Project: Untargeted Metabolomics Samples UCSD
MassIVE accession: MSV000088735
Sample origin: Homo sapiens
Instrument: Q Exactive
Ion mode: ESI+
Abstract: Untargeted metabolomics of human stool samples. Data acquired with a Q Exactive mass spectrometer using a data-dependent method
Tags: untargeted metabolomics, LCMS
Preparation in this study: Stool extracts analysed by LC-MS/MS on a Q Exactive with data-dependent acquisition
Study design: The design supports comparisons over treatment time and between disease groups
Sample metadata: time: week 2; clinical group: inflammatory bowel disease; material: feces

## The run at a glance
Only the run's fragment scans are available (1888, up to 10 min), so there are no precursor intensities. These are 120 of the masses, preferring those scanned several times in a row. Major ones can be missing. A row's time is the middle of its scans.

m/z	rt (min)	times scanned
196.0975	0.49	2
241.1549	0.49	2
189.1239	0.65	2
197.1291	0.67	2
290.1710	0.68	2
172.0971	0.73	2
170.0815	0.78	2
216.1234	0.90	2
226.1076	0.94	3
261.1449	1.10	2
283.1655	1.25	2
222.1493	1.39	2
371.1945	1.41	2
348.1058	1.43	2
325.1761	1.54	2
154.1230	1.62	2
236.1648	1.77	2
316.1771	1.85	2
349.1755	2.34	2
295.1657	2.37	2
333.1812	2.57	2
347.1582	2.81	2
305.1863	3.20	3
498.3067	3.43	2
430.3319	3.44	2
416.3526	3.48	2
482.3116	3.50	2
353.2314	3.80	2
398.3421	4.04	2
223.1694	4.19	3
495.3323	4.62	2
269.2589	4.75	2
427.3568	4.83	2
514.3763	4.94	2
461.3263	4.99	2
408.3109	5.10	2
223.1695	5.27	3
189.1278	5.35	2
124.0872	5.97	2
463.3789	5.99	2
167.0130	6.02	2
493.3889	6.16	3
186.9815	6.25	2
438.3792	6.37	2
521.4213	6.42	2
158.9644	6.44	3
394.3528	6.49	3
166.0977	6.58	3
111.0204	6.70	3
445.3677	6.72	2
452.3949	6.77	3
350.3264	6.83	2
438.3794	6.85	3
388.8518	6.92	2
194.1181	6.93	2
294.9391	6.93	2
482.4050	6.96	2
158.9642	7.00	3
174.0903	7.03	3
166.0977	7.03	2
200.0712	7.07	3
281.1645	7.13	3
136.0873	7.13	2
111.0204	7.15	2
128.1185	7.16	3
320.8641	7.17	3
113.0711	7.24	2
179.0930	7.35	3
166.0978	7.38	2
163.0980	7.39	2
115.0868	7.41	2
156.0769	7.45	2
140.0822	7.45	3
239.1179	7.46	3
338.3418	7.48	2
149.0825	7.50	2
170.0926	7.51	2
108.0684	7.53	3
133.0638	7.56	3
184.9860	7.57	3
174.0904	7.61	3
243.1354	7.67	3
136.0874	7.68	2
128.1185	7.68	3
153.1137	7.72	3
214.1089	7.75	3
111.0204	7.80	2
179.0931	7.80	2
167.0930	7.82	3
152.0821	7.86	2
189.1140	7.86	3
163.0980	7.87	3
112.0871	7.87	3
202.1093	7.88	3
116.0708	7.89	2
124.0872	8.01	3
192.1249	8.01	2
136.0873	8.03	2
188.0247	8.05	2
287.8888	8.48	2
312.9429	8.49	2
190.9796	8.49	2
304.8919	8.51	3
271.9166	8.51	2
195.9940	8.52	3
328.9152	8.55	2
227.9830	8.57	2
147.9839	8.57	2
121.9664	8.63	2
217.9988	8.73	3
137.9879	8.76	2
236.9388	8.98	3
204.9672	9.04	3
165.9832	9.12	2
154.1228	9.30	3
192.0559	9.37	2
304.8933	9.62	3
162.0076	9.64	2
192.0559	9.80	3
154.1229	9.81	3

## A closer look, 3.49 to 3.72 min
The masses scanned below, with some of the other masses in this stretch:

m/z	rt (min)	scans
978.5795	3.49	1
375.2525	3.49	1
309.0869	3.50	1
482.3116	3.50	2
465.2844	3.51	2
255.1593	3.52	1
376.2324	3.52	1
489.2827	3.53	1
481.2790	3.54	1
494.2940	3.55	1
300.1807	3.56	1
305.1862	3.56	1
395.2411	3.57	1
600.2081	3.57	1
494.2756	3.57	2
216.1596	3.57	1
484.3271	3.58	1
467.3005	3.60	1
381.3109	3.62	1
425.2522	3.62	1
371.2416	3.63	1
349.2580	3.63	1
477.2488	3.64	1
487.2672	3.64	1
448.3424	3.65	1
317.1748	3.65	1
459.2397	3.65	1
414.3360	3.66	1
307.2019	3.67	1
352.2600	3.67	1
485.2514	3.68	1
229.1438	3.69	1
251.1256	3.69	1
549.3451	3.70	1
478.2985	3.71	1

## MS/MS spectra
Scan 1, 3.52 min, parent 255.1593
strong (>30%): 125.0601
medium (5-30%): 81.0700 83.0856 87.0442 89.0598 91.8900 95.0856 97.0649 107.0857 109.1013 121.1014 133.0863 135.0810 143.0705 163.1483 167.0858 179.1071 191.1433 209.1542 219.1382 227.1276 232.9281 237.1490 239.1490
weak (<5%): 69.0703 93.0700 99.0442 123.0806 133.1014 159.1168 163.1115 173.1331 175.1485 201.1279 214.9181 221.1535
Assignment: The ion is C14H23O4+. (p = 0.97).
Peaks:
69.0703: C5H9+
81.0700: C6H9+
83.0856: C6H11+
87.0442: C4H7O2+
93.0700: C7H9+
95.0856: C7H11+
97.0649: C6H9O+
99.0442: C5H7O2+
107.0857: C8H11+
109.1013: C8H13+
121.1014: C9H13+
123.0806: C8H11O+
125.0601: C7H9O2+
133.1014: C10H13+
135.0810: C9H11O+
143.0705: C7H11O3+
159.1168: C12H15+
163.1483: C12H19+
167.0858: C13H11+
173.1331: C13H17+
175.1485: C13H19+
179.1071: C11H15O2+
191.1433: C13H19O+
201.1279: C14H17O+
209.1542: C13H21O2+
219.1382: C14H19O2+
227.1276: C12H19O4+
237.1490: C14H21O3+

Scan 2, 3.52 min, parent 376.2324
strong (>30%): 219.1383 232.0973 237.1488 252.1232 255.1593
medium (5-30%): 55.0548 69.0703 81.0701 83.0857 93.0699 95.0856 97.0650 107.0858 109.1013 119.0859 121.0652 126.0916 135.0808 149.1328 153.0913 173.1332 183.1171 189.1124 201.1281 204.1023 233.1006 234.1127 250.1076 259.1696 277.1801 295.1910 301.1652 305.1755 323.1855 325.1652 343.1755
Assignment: Best ion formula, uncertain: C18H34NO7+. This scan alone may not settle the call. (p = 0.61).
Peaks:
55.0548: C4H7+
69.0703: C5H9+
81.0701: C6H9+
83.0857: C6H11+
93.0699: C7H9+
95.0856: C7H11+
97.0650: C6H9O+
107.0858: C8H11+
109.1013: C8H13+
119.0859: C9H11+
121.0652: C8H9O+
135.0808: C9H11O+
149.1328: C11H17+
153.0913: C9H13O2+
173.1332: C13H17+
183.1171: C14H15+
189.1124: C9H17O4+
201.1281: C14H17O+
204.1023: C12H14NO2+
255.1593: C14H23O4+
259.1696: C17H23O2+
277.1801: C17H25O3+
295.1910: C17H27O4+
301.1652: C15H25O6+
305.1755: C18H25O4+
323.1855: C18H27O5+

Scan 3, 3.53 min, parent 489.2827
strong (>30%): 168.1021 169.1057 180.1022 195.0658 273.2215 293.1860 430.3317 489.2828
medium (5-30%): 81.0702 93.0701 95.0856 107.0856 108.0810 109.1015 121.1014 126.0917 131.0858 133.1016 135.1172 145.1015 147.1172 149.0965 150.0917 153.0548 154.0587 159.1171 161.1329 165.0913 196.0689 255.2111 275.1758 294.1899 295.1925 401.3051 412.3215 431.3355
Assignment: Best ion formula, uncertain: C26H42NaO7+. This ion alone may not settle the call.

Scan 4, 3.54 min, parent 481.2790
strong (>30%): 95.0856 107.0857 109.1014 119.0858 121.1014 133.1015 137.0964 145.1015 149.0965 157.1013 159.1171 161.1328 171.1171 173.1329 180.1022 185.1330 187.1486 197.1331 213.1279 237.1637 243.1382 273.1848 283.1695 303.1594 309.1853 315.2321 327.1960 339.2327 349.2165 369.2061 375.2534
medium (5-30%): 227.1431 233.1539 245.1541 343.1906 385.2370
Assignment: Best ion formula, uncertain: C26H41O8+. This scan alone may not settle the call. (p = 0.74).
Peaks:
95.0856: C7H11+
107.0857: C8H11+
109.1014: C8H13+
119.0858: C9H11+
121.1014: C9H13+
133.1015: C10H13+
137.0964: C9H13O+
145.1015: C11H13+
149.0965: C10H13O+
157.1013: C12H13+
159.1171: C12H15+
161.1328: C12H17+
171.1171: C13H15+
173.1329: C13H17+
185.1330: C14H17+
187.1486: C14H19+
197.1331: C15H17+
213.1279: C15H17O+
227.1431: C16H19O+
233.1539: C15H21O2+
237.1637: C18H21+
243.1382: C16H19O2+
245.1541: C16H21O2+
273.1848: C18H25O2+
303.1594: C18H23O4+
315.2321: C21H31O2+
339.2327: C23H31O2+
349.2165: C24H29O2+
369.2061: C23H29O4+
375.2534: C23H35O4+
385.2370: C24H33O4+

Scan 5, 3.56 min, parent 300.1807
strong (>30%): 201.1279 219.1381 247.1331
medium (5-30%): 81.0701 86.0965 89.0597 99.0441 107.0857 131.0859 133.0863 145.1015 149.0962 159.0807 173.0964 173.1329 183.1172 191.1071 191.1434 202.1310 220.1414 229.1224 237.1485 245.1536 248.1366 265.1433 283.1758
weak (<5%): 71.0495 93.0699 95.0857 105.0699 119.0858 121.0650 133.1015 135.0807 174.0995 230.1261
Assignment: The ion is C15H26NO5+. (p = 1.00).
Peaks:
71.0495: C4H7O+
81.0701: C6H9+
89.0597: C4H9O2+
93.0699: C7H9+
95.0857: C7H11+
99.0441: C5H7O2+
105.0699: C8H9+
107.0857: C8H11+
119.0858: C9H11+
121.0650: C8H9O+
131.0859: C10H11+
133.0863: C6H13O3+
133.1015: C10H13+
135.0807: C9H11O+
145.1015: C11H13+
149.0962: C10H13O+
159.0807: C11H11O+
173.0964: C12H13O+
173.1329: C13H17+
183.1172: C14H15+
191.1071: C12H15O2+
191.1434: C13H19O+
201.1279: C14H17O+
219.1381: C14H19O2+
229.1224: C15H17O2+
237.1485: C14H21O3+
247.1331: C15H19O3+
265.1433: C15H21O4+

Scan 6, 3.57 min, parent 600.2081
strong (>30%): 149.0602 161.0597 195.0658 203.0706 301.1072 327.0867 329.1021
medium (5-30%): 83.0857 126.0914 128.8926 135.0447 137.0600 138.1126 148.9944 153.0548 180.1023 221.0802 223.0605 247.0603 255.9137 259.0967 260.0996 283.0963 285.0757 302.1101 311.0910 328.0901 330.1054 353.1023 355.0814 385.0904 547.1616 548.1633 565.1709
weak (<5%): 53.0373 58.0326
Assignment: Best ion formula, uncertain: C30H34NO12+. (p = 0.88).
Peaks:
83.0857: C6H11+
135.0447: C8H7O2+
137.0600: C8H9O2+
149.0602: C9H9O2+
153.0548: C8H9O3+
161.0597: C10H9O2+
180.1023: C10H14NO2+
195.0658: C10H11O4+
203.0706: C12H11O3+
223.0605: C11H11O5+
247.0603: C13H11O5+
259.0967: C15H15O4+
283.0963: C17H15O4+
285.0757: C16H13O5+
301.1072: C17H17O5+
311.0910: C18H15O5+
327.0867: C18H15O6+
329.1021: C18H17O6+
353.1023: C20H17O6+
355.0814: C19H15O7+
547.1616: C30H27O10+
565.1709: C30H29O11+

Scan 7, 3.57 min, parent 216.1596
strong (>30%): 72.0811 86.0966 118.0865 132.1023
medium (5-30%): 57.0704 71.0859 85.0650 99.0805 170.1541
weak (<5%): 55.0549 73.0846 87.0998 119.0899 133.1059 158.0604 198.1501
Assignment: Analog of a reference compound (CCCC(NC(=O)CC)C(=O)O); mass difference +42.0470, +C3H6. That gives C11H21NO3 ([M+H]+). The scaffold is a hypothesis.
Peaks:
55.0549: C4H7+
57.0704: C4H9+
72.0811: C4H10N+
85.0650: C5H9O+
86.0966: C5H12N+
99.0805: C6H11O+
118.0865: C5H12NO2+
132.1023: C6H14NO2+
170.1541: C10H20NO+
198.1501: C11H20NO2+

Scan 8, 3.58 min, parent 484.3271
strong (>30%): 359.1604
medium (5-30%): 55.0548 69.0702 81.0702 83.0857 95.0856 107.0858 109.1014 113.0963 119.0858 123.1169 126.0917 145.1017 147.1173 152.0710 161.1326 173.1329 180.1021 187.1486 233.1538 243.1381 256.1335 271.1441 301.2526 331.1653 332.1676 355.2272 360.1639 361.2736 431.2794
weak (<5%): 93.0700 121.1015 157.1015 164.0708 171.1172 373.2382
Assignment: Low-mass fragments fit 173.1329 C13H17+, 161.1326 C12H17+, 152.0710 C8H10NO2+, 147.1173 C11H15+, 145.1017 C11H13+, 126.0917 C7H12NO+, 123.1169 C9H15+, 119.0858 C9H11+, 113.0963 C7H13O+, 109.1014 C8H13+, 107.0858 C8H11+, 95.0856 C7H11+, 83.0857 C6H11+, 81.0702 C6H9+, 69.0702 C5H9+, 55.0548 C4H7+.

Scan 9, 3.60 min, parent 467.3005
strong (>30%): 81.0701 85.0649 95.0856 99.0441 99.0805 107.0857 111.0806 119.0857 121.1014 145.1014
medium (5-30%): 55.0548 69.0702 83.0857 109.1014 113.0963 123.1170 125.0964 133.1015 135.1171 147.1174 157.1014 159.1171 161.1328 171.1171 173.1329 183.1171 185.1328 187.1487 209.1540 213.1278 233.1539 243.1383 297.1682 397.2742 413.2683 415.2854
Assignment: Best ion formula, uncertain: C26H43O7+. (p = 0.81).
Peaks:
55.0548: C4H7+
69.0702: C5H9+
81.0701: C6H9+
83.0857: C6H11+
85.0649: C5H9O+
95.0856: C7H11+
99.0441: C5H7O2+
99.0805: C6H11O+
107.0857: C8H11+
109.1014: C8H13+
111.0806: C7H11O+
113.0963: C7H13O+
119.0857: C9H11+
121.1014: C9H13+
123.1170: C9H15+
125.0964: C8H13O+
133.1015: C10H13+
135.1171: C10H15+
145.1014: C11H13+
147.1174: C11H15+
157.1014: C12H13+
159.1171: C12H15+
161.1328: C12H17+
171.1171: C13H15+
173.1329: C13H17+
183.1171: C14H15+
185.1328: C14H17+
187.1487: C14H19+
209.1540: C13H21O2+
213.1278: C15H17O+
233.1539: C15H21O2+
243.1383: C16H19O2+
413.2683: C26H37O4+
Possible structures for C26H42O7 [M+H]+ (probability):
Virescenoside Q, C=CC1(C)CCC2C(=CCC3C(C)(COC4OC(CO)C(O)C(O)C4O)C(O)CCC23C)C1 (0.20)
none of these (0.80)

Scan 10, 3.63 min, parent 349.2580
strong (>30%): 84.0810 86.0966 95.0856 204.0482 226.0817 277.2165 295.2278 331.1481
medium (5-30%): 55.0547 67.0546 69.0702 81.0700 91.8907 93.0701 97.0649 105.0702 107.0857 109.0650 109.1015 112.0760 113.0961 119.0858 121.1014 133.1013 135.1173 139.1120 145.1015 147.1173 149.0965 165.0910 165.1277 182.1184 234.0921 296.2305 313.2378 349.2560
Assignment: Precursor loses 2 H2O to 313.2378. Low-mass fragments fit 165.1277 C11H17O+, 149.0965 C10H13O+, 147.1173 C11H15+, 145.1015 C11H13+, 139.1120 C9H15O+, 135.1173 C10H15+, 133.1013 C10H13+, 121.1014 C9H13+, 119.0858 C9H11+, 113.0961 C7H13O+, 112.0760 C6H10NO+, 109.1015 C8H13+, 109.0650 C7H9O+, 107.0857 C8H11+, 105.0702 C8H9+, 97.0649 C6H9O+, 95.0856 C7H11+, 93.0701 C7H9+, 86.0966 C5H12N+, 84.0810 C5H10N+, 81.0700 C6H9+, 69.0702 C5H9+, 67.0546 C5H7+, 55.0547 C4H7+. Often a marker: 86.0966 (leucine or isoleucine immonium), 84.0810 (lysine or pipecolate immonium); isomers are possible.

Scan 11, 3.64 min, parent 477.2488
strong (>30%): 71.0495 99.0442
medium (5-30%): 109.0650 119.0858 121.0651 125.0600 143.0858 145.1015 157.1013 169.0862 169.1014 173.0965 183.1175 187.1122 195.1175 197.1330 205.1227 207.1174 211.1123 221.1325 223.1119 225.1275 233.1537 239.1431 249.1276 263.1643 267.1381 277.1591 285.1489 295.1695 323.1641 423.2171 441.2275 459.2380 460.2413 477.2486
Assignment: The ion is C26H37O8+. (p = 0.97).
Peaks:
71.0495: C4H7O+
99.0442: C5H7O2+
109.0650: C7H9O+
119.0858: C9H11+
121.0651: C8H9O+
125.0600: C7H9O2+
143.0858: C11H11+
145.1015: C11H13+
157.1013: C12H13+
169.0862: C9H13O3+
169.1014: C13H13+
173.0965: C12H13O+
183.1175: C14H15+
187.1122: C13H15O+
195.1175: C15H15+
197.1330: C15H17+
205.1227: C13H17O2+
207.1174: C16H15+
211.1123: C15H15O+
221.1325: C17H17+
223.1119: C16H15O+
225.1275: C16H17O+
233.1537: C15H21O2+
239.1431: C17H19O+
249.1276: C18H17O+
263.1643: C16H23O3+
267.1381: C18H19O2+
285.1489: C18H21O3+
295.1695: C20H23O2+
423.2171: C26H31O5+
441.2275: C26H33O6+
459.2380: C26H35O7+
477.2486: C26H37O8+ (precursor)

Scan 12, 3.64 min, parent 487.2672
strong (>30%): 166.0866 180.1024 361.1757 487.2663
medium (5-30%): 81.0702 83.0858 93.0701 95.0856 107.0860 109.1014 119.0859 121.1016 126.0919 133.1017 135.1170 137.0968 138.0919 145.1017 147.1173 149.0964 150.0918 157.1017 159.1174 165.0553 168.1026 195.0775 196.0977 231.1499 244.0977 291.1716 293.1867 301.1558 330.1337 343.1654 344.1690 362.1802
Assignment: The ion is C26H40NaO7+. This ion alone may not settle the call. Some main peaks are unassigned, so the spectrum may be mixed.

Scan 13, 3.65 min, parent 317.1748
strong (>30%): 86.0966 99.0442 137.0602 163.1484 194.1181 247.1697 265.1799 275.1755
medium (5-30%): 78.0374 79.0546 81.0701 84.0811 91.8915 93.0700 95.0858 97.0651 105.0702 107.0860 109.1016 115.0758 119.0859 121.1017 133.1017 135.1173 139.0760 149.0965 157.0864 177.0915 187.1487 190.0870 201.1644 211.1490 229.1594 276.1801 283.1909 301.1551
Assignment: Low-mass fragments fit 163.1484 C12H19+, 157.0864 C8H13O3+, 149.0965 C10H13O+, 139.0760 C8H11O2+, 137.0602 C8H9O2+, 135.1173 C10H15+, 133.1017 C10H13+, 121.1017 C9H13+, 119.0859 C9H11+, 115.0758 C6H11O2+, 109.1016 C8H13+, 107.0860 C8H11+, 105.0702 C8H9+, 99.0442 C5H7O2+, 97.0651 C6H9O+, 95.0858 C7H11+, 93.0700 C7H9+, 86.0966 C5H12N+, 84.0811 C5H10N+, 81.0701 C6H9+, 79.0546 C6H7+. Often a marker: 86.0966 (leucine or isoleucine immonium), 84.0811 (lysine or pipecolate immonium); isomers are possible.

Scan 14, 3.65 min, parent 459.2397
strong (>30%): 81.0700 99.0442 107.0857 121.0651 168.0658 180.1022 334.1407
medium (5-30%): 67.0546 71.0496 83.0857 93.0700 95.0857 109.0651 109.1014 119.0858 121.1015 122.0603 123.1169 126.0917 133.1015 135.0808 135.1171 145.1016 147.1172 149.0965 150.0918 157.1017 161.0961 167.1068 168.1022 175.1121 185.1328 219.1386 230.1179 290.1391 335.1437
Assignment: Low-mass fragments fit 168.0658 C8H10NO3+, 157.1017 C12H13+, 150.0918 C9H12NO+, 149.0965 C10H13O+, 147.1172 C11H15+, 145.1016 C11H13+, 135.1171 C10H15+, 135.0808 C9H11O+, 133.1015 C10H13+, 126.0917 C7H12NO+, 123.1169 C9H15+, 122.0603 C7H8NO+, 121.1015 C9H13+, 121.0651 C8H9O+, 119.0858 C9H11+, 109.1014 C8H13+, 109.0651 C7H9O+, 107.0857 C8H11+, 99.0442 C5H7O2+, 95.0857 C7H11+, 93.0700 C7H9+, 83.0857 C6H11+, 81.0700 C6H9+, 71.0496 C4H7O+, 67.0546 C5H7+.

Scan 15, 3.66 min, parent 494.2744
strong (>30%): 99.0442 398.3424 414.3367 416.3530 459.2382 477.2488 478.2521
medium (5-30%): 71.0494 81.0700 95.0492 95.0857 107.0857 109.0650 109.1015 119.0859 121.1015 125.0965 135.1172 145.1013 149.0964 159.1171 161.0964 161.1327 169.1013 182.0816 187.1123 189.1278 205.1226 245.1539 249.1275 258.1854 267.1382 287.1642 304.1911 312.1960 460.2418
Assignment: Best ion formula, uncertain: C26H40NO8+. This ion alone may not settle the call. (p = 0.51).
Peaks:
71.0494: C4H7O+
81.0700: C6H9+
95.0492: C6H7O+
95.0857: C7H11+
99.0442: C5H7O2+
107.0857: C8H11+
109.0650: C7H9O+
109.1015: C8H13+
119.0859: C9H11+
121.1015: C9H13+
125.0965: C8H13O+
135.1172: C10H15+
145.1013: C11H13+
149.0964: C10H13O+
159.1171: C12H15+
161.0964: C11H13O+
161.1327: C12H17+
169.1013: C13H13+
182.0816: C9H12NO3+
187.1123: C13H15O+
189.1278: C13H17O+
205.1226: C13H17O2+
245.1539: C16H21O2+
249.1275: C18H17O+
258.1854: C17H24NO+
267.1382: C18H19O2+
287.1642: C18H23O3+
304.1911: C18H26NO3+
312.1960: C20H26NO2+
459.2382: C26H35O7+
477.2488: C26H37O8+

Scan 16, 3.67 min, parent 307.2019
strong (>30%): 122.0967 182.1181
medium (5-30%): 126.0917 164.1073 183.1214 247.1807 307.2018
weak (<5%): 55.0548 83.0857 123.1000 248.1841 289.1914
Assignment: Best ion formula, uncertain: C17H27N2O3+. (p = 0.51).
Peaks:
122.0967: C8H12N+
126.0917: C7H12NO+
164.1073: C10H14NO+
182.1181: C10H16NO2+
247.1807: C15H23N2O+
307.2018: C17H27N2O3+ (precursor)

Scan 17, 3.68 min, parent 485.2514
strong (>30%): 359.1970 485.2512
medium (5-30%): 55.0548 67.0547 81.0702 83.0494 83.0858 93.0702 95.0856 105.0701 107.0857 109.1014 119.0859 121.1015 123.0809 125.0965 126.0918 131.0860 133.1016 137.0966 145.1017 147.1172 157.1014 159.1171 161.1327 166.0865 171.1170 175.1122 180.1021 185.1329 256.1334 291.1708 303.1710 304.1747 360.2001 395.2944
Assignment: Low-mass fragments fit 171.1170 C13H15+, 161.1327 C12H17+, 159.1171 C12H15+, 157.1014 C12H13+, 147.1172 C11H15+, 145.1017 C11H13+, 137.0966 C9H13O+, 133.1016 C10H13+, 131.0860 C10H11+, 126.0918 C7H12NO+, 125.0965 C8H13O+, 123.0809 C8H11O+, 121.1015 C9H13+, 119.0859 C9H11+, 109.1014 C8H13+, 107.0857 C8H11+, 105.0701 C8H9+, 95.0856 C7H11+, 93.0702 C7H9+, 83.0858 C6H11+, 83.0494 C5H7O+, 81.0702 C6H9+, 67.0547 C5H7+, 55.0548 C4H7+.

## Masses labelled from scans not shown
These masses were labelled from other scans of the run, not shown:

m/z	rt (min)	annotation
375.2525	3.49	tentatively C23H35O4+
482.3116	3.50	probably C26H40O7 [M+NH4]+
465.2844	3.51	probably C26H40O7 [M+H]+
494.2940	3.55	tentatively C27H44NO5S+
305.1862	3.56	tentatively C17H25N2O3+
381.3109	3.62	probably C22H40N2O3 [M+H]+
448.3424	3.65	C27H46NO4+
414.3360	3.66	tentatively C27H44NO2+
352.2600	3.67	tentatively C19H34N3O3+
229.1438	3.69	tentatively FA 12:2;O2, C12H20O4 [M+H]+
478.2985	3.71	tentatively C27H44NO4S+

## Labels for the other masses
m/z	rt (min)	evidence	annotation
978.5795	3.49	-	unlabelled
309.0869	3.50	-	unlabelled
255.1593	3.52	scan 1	C14H23O4+
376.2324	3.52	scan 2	tentatively C18H34NO7+
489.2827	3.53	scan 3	tentatively C26H42NaO7+
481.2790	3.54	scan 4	tentatively C26H41O8+
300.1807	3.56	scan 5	C15H26NO5+
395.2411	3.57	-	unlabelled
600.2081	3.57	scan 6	tentatively C30H34NO12+
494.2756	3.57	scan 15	tentatively C26H40NO8+
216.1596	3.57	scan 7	probably C11H21NO3 [M+H]+
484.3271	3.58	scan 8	unlabelled
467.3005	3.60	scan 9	tentatively C26H43O7+
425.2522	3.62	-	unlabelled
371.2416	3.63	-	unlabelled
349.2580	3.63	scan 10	unlabelled
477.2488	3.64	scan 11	C26H37O8+
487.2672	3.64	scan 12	probably C26H40NaO7+ (the spectrum may be mixed)
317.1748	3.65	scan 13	unlabelled
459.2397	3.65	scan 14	unlabelled
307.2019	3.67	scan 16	tentatively C17H27N2O3+
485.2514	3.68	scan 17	unlabelled
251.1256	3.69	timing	probably [M+Na]+ of the molecule that gives 229.1438 (tentatively FA 12:2;O2)
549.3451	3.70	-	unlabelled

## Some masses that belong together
- At 3.69 min, 2 masses probably come from one molecule, tentatively FA 12:2;O2 (C12H20O4): 229.1438 [M+H]+ and 251.1256 [M+Na]+.